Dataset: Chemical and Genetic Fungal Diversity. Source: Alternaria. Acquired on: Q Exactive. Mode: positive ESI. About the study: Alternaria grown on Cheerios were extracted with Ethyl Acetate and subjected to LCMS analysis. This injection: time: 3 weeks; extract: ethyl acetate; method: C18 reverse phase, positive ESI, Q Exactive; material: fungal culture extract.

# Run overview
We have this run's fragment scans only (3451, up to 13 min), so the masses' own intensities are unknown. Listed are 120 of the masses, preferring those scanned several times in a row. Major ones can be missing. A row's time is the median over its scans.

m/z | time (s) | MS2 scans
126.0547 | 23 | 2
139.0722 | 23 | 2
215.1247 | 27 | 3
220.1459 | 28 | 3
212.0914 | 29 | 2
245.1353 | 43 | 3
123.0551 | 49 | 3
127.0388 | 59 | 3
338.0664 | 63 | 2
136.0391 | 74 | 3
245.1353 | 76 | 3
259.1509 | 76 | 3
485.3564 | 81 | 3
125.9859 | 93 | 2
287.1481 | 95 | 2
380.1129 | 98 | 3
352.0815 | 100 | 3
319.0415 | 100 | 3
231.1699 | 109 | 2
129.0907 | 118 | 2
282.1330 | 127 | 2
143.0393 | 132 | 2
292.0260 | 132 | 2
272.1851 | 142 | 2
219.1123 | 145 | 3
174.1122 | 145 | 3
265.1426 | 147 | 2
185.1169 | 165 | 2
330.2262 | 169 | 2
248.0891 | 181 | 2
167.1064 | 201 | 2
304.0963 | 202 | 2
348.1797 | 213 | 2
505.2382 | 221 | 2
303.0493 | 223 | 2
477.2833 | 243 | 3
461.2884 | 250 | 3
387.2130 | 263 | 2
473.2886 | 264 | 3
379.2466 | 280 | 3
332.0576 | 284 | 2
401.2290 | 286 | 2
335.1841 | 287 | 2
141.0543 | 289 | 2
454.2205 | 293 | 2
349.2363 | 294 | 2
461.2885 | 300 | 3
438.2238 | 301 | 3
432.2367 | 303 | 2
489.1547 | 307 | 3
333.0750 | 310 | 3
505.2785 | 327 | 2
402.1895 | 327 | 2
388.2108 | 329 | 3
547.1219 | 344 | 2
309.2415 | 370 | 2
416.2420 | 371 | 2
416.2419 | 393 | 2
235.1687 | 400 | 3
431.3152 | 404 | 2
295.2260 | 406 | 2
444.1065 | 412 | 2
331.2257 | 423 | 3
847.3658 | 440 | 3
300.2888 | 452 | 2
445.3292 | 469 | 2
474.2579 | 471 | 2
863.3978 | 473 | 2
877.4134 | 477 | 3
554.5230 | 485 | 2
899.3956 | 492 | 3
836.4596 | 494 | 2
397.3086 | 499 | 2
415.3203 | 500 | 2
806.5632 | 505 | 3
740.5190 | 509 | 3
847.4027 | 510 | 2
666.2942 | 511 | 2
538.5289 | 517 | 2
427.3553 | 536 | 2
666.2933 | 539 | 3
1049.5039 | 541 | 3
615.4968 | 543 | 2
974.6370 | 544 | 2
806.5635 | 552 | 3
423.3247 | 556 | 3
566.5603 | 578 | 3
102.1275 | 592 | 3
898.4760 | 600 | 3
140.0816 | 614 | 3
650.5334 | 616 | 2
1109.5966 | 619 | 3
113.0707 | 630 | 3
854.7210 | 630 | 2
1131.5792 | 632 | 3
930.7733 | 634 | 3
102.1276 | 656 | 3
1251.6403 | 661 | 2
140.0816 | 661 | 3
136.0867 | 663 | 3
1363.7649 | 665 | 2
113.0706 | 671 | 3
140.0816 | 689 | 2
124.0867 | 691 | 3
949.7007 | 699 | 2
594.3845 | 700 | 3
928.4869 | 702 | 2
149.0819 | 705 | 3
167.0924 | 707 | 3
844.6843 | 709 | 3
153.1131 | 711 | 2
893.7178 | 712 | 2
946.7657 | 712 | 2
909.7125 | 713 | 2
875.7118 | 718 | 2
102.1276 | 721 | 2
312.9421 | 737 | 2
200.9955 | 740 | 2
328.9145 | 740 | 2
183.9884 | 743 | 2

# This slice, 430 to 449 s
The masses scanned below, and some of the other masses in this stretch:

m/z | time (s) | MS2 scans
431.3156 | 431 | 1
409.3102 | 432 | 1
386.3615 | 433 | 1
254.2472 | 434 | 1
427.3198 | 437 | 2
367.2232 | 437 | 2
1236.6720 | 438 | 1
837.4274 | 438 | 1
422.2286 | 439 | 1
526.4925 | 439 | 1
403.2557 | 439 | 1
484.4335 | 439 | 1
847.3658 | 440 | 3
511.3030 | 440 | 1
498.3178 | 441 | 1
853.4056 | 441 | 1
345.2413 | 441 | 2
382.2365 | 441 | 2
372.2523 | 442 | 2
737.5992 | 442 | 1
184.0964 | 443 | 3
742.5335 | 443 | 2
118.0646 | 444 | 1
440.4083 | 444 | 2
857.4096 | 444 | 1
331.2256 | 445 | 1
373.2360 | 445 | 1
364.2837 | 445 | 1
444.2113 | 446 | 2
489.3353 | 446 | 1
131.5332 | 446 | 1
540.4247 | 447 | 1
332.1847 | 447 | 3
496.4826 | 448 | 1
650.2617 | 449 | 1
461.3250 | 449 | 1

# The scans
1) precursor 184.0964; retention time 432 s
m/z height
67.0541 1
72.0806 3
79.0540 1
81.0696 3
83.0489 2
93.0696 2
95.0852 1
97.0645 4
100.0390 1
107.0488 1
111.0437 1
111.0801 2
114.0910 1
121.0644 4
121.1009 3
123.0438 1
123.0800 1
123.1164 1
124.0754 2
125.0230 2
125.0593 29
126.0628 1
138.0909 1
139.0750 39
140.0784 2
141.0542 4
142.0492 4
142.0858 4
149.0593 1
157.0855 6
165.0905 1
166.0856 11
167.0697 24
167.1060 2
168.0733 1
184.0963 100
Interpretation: Ion C9H14NO3+, likely [M+H]+ of C9H13NO3; structure open. Estimated probability 0.92.
Assigned peaks: 184.0963: C9H14NO3+ precursor; 167.0697: C9H11O3+ loss of NH3; 166.0856: C9H12NO2+ loss of H2O; 157.0855: C8H13O3+ loss of HCN; 142.0858: C7H12NO2+ loss of C2H2O; 142.0492: C6H8NO3+ loss of C3H6; 141.0542: C7H9O3+ loss of C2H5N; 139.0750: C8H11O2+ loss of CH3NO; 125.0593: C7H9O2+ loss of C2H5NO; 125.0230: C6H5O3+ loss of C3H9N; 124.0754: C7H10NO+ loss of C2H4O2; 121.0644: C8H9O+ loss of CH5NO2; 111.0801: C7H11O+ loss of C2H3NO2; 97.0645: C6H9O+ loss of C3H5NO2; 93.0696: C7H9+ loss of C2H5NO3; 83.0489: C5H7O+ loss of C4H7NO2; 81.0696: C6H9+ loss of C3H5NO3; 72.0806: C4H10N+ loss of C5H4O3
Ranked candidates for C9H13NO3 [M+H]+: 3-Aipta, CC(=O)C1=C(O)C(C(C)C)NC1=O (0.15); other (0.85)

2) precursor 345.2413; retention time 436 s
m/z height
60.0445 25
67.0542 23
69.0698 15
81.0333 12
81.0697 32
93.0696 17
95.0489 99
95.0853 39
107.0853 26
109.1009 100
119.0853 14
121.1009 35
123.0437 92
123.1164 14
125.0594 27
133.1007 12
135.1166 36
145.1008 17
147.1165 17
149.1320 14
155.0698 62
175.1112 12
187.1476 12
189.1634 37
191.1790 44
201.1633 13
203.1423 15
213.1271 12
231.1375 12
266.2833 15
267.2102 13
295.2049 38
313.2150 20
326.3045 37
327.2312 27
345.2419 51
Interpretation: Composition C22H33O3+; not identified further. Estimated probability 1.00. Likely class: Prenol lipids.
Assigned peaks: 345.2419: C22H33O3+ precursor; 327.2312: C22H31O2+ loss of H2O; 313.2150: C21H29O2+ loss of CH4O; 295.2049: C21H27O+; 267.2102: C20H27+ loss of C2H6O3; 231.1375: C15H19O2+ loss of C7H14O; 213.1271: C15H17O+ loss of C7H16O2; 203.1423: C14H19O+ loss of C8H14O2; 201.1633: C15H21+ loss of C7H12O3; 191.1790: C14H23+ loss of C8H10O3; 189.1634: C14H21+ loss of C8H12O3; 187.1476: C14H19+ loss of C8H14O3; 175.1112: C12H15O+ loss of C10H18O2; 155.0698: C8H11O3+ loss of C14H22; 149.1320: C11H17+ loss of C11H16O3; 147.1165: C11H15+ loss of C11H18O3; 145.1008: C11H13+; 135.1166: C10H15+; 133.1007: C10H13+; 125.0594: C7H9O2+; 123.1164: C9H15+; 123.0437: C7H7O2+; 119.0853: C9H11+; 109.1009: C8H13+; 107.0853: C8H11+; 95.0853: C7H11+; 95.0489: C6H7O+; 93.0696: C7H9+; 81.0697: C6H9+; 81.0333: C5H5O+; 69.0698: C5H9+; 67.0542: C5H7+

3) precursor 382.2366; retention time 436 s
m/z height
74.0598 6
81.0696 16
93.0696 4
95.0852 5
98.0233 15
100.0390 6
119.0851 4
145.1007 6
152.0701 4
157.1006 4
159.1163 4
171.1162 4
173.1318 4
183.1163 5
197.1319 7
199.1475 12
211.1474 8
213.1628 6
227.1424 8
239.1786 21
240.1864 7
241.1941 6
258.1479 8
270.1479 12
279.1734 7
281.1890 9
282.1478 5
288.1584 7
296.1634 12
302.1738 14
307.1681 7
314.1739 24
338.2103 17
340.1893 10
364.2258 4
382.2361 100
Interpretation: Composition C24H32NO3+; not identified further. Estimated probability 1.00.
Assigned peaks: 382.2361: C24H32NO3+ precursor; 364.2258: C24H30NO2+ loss of H2O; 340.1893: C21H26NO3+ loss of C3H6; 338.2103: C22H28NO2+ loss of C2H4O; 314.1739: C19H24NO3+ loss of C5H8; 307.1681: C21H23O2+ loss of C3H9NO; 302.1738: C18H24NO3+ loss of C6H8; 296.1634: C19H22NO2+ loss of C5H10O; 288.1584: C17H22NO3+ loss of C7H10; 282.1478: C18H20NO2+ loss of C6H12O; 281.1890: C20H25O+ loss of C4H7NO2; 279.1734: C20H23O+ loss of C4H9NO2; 270.1479: C17H20NO2+ loss of C7H12O; 258.1479: C16H20NO2+ loss of C8H12O; 241.1941: C18H25+ loss of C6H7NO3; 240.1864: C18H24+•; 239.1786: C18H23+ loss of C6H9NO3; 227.1424: C16H19O+ loss of C8H13NO2; 213.1628: C16H21+ loss of C8H11NO3; 211.1474: C16H19+ loss of C8H13NO3; 199.1475: C15H19+ loss of C9H13NO3; 197.1319: C15H17+ loss of C9H15NO3; 183.1163: C14H15+ loss of C10H17NO3; 173.1318: C13H17+; 171.1162: C13H15+; 159.1163: C12H15+; 157.1006: C12H13+; 152.0701: C8H10NO2+; 145.1007: C11H13+; 119.0851: C9H11+; 100.0390: C4H6NO2+; 98.0233: C4H4NO2+; 95.0852: C7H11+; 93.0696: C7H9+; 81.0696: C6H9+; 74.0598: C3H8NO+

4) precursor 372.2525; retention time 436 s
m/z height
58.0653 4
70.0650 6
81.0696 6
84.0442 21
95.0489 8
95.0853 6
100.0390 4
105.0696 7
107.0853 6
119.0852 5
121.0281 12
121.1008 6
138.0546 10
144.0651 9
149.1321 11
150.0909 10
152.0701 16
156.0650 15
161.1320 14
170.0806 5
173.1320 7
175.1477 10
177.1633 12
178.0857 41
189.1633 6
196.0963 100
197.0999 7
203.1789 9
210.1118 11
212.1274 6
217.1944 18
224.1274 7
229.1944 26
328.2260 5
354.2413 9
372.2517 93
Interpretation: Ion C23H34NO3+, likely [M+H]+ of C23H33NO3; structure open. Estimated probability 0.89.
Assigned peaks: 372.2517: C23H34NO3+ precursor; 354.2413: C23H32NO2+ loss of H2O; 328.2260: C21H30NO2+ loss of C2H4O; 229.1944: C17H25+ loss of C6H9NO3; 224.1274: C12H18NO3+ loss of C11H16; 217.1944: C16H25+ loss of C7H9NO3; 212.1274: C11H18NO3+ loss of C12H16; 210.1118: C11H16NO3+ loss of C12H18; 203.1789: C15H23+ loss of C8H11NO3; 196.0963: C10H14NO3+ loss of C13H20; 189.1633: C14H21+ loss of C9H13NO3; 178.0857: C10H12NO2+ loss of C13H22O; 177.1633: C13H21+ loss of C10H13NO3; 175.1477: C13H19+ loss of C10H15NO3; 173.1320: C13H17+ loss of C10H17NO3; 170.0806: C8H12NO3+; 161.1320: C12H17+; 156.0650: C7H10NO3+; 152.0701: C8H10NO2+; 150.0909: C9H12NO+; 149.1321: C11H17+; 144.0651: C6H10NO3+; 138.0546: C7H8NO2+; 121.0281: C7H5O2+; 119.0852: C9H11+; 107.0853: C8H11+; 105.0696: C8H9+; 100.0390: C4H6NO2+; 95.0853: C7H11+; 95.0489: C6H7O+; 84.0442: C4H6NO+; 81.0696: C6H9+; 70.0650: C4H8N+; 58.0653: C3H8N+

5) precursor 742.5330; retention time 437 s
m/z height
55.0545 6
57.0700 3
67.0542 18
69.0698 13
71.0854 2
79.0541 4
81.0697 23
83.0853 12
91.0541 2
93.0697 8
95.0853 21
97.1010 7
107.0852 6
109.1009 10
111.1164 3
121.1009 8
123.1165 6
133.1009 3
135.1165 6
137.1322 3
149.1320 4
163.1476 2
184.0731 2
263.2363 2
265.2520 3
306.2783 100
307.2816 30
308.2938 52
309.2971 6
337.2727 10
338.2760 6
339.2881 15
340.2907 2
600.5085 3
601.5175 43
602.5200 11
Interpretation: Lipid: PE 36:3 (C41H76NO8P, [M+H]+).
Assigned peaks: 601.5175: C39H69O4+ loss of C2H8NO4P; 339.2881: C21H39O3+; 337.2727: C21H37O3+; 308.2938: C20H38NO+; 306.2783: C20H36NO+; 135.1165: C10H15+; 123.1165: C9H15+; 109.1009: C8H13+; 107.0852: C8H11+; 97.1010: C7H13+; 95.0853: C7H11+; 93.0697: C7H9+; 83.0853: C6H11+; 81.0697: C6H9+; 69.0698: C5H9+; 67.0542: C5H7+; 55.0545: C4H7+

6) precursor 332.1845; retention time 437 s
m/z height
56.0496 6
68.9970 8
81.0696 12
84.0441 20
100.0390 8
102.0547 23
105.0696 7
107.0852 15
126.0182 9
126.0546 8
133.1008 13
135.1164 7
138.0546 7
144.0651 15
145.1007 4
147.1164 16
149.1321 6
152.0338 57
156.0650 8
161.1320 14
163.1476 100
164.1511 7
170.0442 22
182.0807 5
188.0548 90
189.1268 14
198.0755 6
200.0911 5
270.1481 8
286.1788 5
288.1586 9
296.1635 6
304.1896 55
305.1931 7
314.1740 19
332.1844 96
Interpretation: Composition C19H26NO4+; not identified further. Estimated probability 1.00.
Assigned peaks: 332.1844: C19H26NO4+ precursor; 314.1740: C19H24NO3+ loss of H2O; 304.1896: C18H26NO3+ loss of CO; 296.1635: C19H22NO2+ loss of 2 H2O; 288.1586: C17H22NO3+ loss of C2H4O; 286.1788: C18H24NO2+ loss of CH2O2; 270.1481: C17H20NO2+ loss of C2H6O2; 200.0911: C9H14NO4+ loss of C10H12; 198.0755: C9H12NO4+ loss of C10H14; 189.1268: C13H17O+ loss of C6H9NO3; 182.0807: C9H12NO3+ loss of C10H14O; 170.0442: C7H8NO4+ loss of C12H18; 163.1476: C12H19+ loss of C7H7NO4; 161.1320: C12H17+ loss of C7H9NO4; 156.0650: C7H10NO3+ loss of C12H16O; 152.0338: C7H6NO3+ loss of C12H20O; 149.1321: C11H17+ loss of C8H9NO4; 147.1164: C11H15+ loss of C8H11NO4; 145.1007: C11H13+ loss of C8H13NO4; 144.0651: C6H10NO3+ loss of C13H16O; 138.0546: C7H8NO2+ loss of C12H18O2; 135.1164: C10H15+ loss of C9H11NO4; 133.1008: C10H13+ loss of C9H13NO4; 126.0546: C6H8NO2+; 126.0182: C5H4NO3+; 107.0852: C8H11+; 105.0696: C8H9+; 102.0547: C4H8NO2+; 100.0390: C4H6NO2+; 84.0441: C4H6NO+; 81.0696: C6H9+; 68.9970: C3HO2+; 56.0496: C3H6N+

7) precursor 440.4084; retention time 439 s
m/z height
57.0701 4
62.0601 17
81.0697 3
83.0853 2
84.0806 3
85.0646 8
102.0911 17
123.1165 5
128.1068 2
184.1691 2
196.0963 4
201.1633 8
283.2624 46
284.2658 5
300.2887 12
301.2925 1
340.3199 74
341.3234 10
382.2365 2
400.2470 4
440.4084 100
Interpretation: Ion C27H54NO3+, likely [M+H]+ of C27H53NO3; structure open. Estimated probability 0.97. Likely class: Fatty Acyls.
Assigned peaks: 440.4084: C27H54NO3+ precursor; 340.3199: C21H42NO2+ loss of C6H12O; 300.2887: C18H38NO2+ loss of C9H16O; 283.2624: C18H35O2+ loss of C9H19NO; 201.1633: C15H21+; 123.1165: C9H15+; 102.0911: C5H12NO+; 85.0646: C5H9O+; 84.0806: C5H10N+; 81.0697: C6H9+; 62.0601: C2H8NO+; 57.0701: C4H9+
Ranked candidates for C27H53NO3 [M+H]+: CCCCCCCCCCCCCCCC(=O)OCCN1C(C)(C)CC(O)CC1(C)C (in silico) (0.20); other (0.80)

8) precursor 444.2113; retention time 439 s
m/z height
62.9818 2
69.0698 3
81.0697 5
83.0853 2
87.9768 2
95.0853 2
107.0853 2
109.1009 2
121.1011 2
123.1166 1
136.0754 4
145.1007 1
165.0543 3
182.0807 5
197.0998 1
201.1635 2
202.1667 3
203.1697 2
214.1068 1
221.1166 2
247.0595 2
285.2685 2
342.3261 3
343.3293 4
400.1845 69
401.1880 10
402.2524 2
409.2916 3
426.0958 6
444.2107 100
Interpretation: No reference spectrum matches. Ranked ion formulas (unconfirmed): C23H30N3O6+ 0.21. Low-mass fragments fit 136.0754 C8H10NO+, 81.0697 C6H9+.

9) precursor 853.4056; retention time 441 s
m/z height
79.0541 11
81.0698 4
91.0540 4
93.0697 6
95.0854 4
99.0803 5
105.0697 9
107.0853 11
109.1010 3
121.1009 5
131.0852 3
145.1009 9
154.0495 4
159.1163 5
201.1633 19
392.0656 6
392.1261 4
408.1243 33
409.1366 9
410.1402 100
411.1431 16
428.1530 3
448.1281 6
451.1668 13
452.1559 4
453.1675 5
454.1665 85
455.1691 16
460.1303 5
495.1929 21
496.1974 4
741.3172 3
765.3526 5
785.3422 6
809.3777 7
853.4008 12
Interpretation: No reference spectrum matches. No confident formula. Low-mass fragments fit 159.1163 C12H15+, 145.1009 C11H13+, 107.0853 C8H11+, 105.0697 C8H9+, 93.0697 C7H9+, 79.0541 C6H7+.

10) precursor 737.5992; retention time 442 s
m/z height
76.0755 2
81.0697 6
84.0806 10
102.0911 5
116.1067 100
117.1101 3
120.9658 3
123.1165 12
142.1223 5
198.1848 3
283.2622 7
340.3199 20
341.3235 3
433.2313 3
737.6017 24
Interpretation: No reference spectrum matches. No confident formula. Low-mass fragments fit 142.1223 C8H16NO+, 123.1165 C9H15+, 116.1067 C6H14NO+, 84.0806 C5H10N+, 81.0697 C6H9+.

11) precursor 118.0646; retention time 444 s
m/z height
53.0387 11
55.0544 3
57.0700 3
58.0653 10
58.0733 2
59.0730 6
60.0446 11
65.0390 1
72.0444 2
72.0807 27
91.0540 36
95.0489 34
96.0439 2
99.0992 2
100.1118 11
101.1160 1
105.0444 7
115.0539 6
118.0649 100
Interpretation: Tentative composition C8H8N+.

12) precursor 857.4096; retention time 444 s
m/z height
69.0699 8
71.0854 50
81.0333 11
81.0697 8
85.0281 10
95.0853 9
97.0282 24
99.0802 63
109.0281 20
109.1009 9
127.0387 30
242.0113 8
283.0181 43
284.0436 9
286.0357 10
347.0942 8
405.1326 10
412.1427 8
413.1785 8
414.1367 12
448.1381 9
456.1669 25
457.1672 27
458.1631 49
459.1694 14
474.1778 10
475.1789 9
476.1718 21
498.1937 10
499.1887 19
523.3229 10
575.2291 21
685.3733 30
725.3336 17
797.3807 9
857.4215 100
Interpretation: Tentative composition C40H66NaO18+. Another ion of the same compound would help confirm this. Estimated probability 0.64.
Assigned peaks: 857.4215: C40H66NaO18+ precursor; 725.3336: C34H54NaO15+ loss of C6H12O3; 685.3733: C33H58NaO13+ loss of C7H8O5; 575.2291: C24H40NaO14+; 523.3229: C27H48NaO8+; 498.1937: C20H34O14+•; 457.1672: C19H30NaO11+; 405.1326: C24H21O6+; 347.0942: C12H20NaO10+; 127.0387: C6H7O3+; 109.1009: C8H13+; 109.0281: C6H5O2+; 99.0802: C6H11O+; 97.0282: C5H5O2+; 95.0853: C7H11+; 85.0281: C4H5O2+; 81.0697: C6H9+; 81.0333: C5H5O+; 71.0854: C5H11+; 69.0699: C5H9+

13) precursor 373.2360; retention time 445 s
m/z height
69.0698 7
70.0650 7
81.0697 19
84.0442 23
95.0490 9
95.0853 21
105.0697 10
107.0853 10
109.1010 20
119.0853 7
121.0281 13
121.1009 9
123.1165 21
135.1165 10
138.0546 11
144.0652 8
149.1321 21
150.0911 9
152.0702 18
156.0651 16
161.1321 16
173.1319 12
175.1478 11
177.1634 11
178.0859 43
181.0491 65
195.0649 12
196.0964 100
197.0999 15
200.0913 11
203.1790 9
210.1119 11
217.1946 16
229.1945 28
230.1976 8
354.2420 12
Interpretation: Ion C23H33O4+, likely [M+H]+ of C23H32O4; structure open. A better scan would help confirm this. Estimated probability 0.82.
Assigned peaks: 229.1945: C17H25+ loss of C6H8O4; 217.1946: C16H25+ loss of C7H8O4; 203.1790: C15H23+ loss of C8H10O4; 195.0649: C10H11O4+ loss of C13H22; 181.0491: C9H9O4+ loss of C14H24; 177.1634: C13H21+ loss of C10H12O4; 175.1478: C13H19+ loss of C10H14O4; 173.1319: C13H17+; 161.1321: C12H17+; 149.1321: C11H17+; 135.1165: C10H15+; 123.1165: C9H15+; 121.0281: C7H5O2+; 119.0853: C9H11+; 109.1010: C8H13+; 107.0853: C8H11+; 105.0697: C8H9+; 95.0853: C7H11+; 95.0490: C6H7O+; 81.0697: C6H9+; 69.0698: C5H9+

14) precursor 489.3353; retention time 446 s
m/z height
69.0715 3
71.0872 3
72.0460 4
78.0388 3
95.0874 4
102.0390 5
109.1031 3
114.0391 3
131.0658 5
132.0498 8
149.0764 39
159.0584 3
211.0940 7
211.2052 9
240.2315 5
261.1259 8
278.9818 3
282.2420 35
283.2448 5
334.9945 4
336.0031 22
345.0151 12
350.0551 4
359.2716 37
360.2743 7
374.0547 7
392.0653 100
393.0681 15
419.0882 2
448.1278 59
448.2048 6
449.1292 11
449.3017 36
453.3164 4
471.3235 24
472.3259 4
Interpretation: Composition C25H49N2O5S+; not identified further. A better scan would help confirm this. Much of the strong signal is not assigned to this ion.

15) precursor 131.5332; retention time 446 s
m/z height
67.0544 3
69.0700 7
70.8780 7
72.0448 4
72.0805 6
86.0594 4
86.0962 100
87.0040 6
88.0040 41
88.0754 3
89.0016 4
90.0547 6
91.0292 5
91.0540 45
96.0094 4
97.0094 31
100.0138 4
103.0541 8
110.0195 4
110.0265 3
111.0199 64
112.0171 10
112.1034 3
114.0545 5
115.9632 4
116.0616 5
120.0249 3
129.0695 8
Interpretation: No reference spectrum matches. No confident formula.

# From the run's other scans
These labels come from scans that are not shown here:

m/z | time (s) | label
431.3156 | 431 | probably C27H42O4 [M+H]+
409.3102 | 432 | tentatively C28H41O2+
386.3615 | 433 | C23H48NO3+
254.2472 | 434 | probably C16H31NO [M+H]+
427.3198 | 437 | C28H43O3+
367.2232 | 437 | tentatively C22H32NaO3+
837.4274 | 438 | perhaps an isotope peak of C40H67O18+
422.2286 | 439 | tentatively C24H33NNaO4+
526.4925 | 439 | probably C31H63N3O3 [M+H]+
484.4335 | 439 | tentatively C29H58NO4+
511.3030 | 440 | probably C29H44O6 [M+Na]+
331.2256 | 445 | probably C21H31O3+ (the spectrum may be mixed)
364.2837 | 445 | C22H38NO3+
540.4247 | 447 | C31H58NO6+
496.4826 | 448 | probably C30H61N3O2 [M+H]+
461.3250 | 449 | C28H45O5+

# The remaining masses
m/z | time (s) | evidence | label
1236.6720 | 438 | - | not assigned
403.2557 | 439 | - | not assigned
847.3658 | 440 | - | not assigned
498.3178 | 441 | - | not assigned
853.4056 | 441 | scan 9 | not assigned
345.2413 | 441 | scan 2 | C22H33O3+
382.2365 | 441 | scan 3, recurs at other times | C24H32NO3+ (perhaps background, or a peak's tail)
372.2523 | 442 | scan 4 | probably C23H33NO3 [M+H]+
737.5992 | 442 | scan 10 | not assigned
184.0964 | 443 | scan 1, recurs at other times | probably C9H13NO3 [M+H]+ (perhaps background, or a peak's tail)
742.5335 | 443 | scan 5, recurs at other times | PE 36:3, C41H76NO8P [M+H]+ (perhaps background, or a peak's tail)
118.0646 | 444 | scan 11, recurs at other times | tentatively C8H8N+ (perhaps background, or a peak's tail)
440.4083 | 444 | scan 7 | probably C27H53NO3 [M+H]+
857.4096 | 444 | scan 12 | tentatively C40H66NaO18+
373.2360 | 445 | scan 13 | probably C23H32O4 [M+H]+
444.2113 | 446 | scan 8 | not assigned
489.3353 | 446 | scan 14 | probably C25H49N2O5S+ (the spectrum may be mixed)
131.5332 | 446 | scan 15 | not assigned
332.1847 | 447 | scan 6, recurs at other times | C19H26NO4+ (perhaps background, or a peak's tail)
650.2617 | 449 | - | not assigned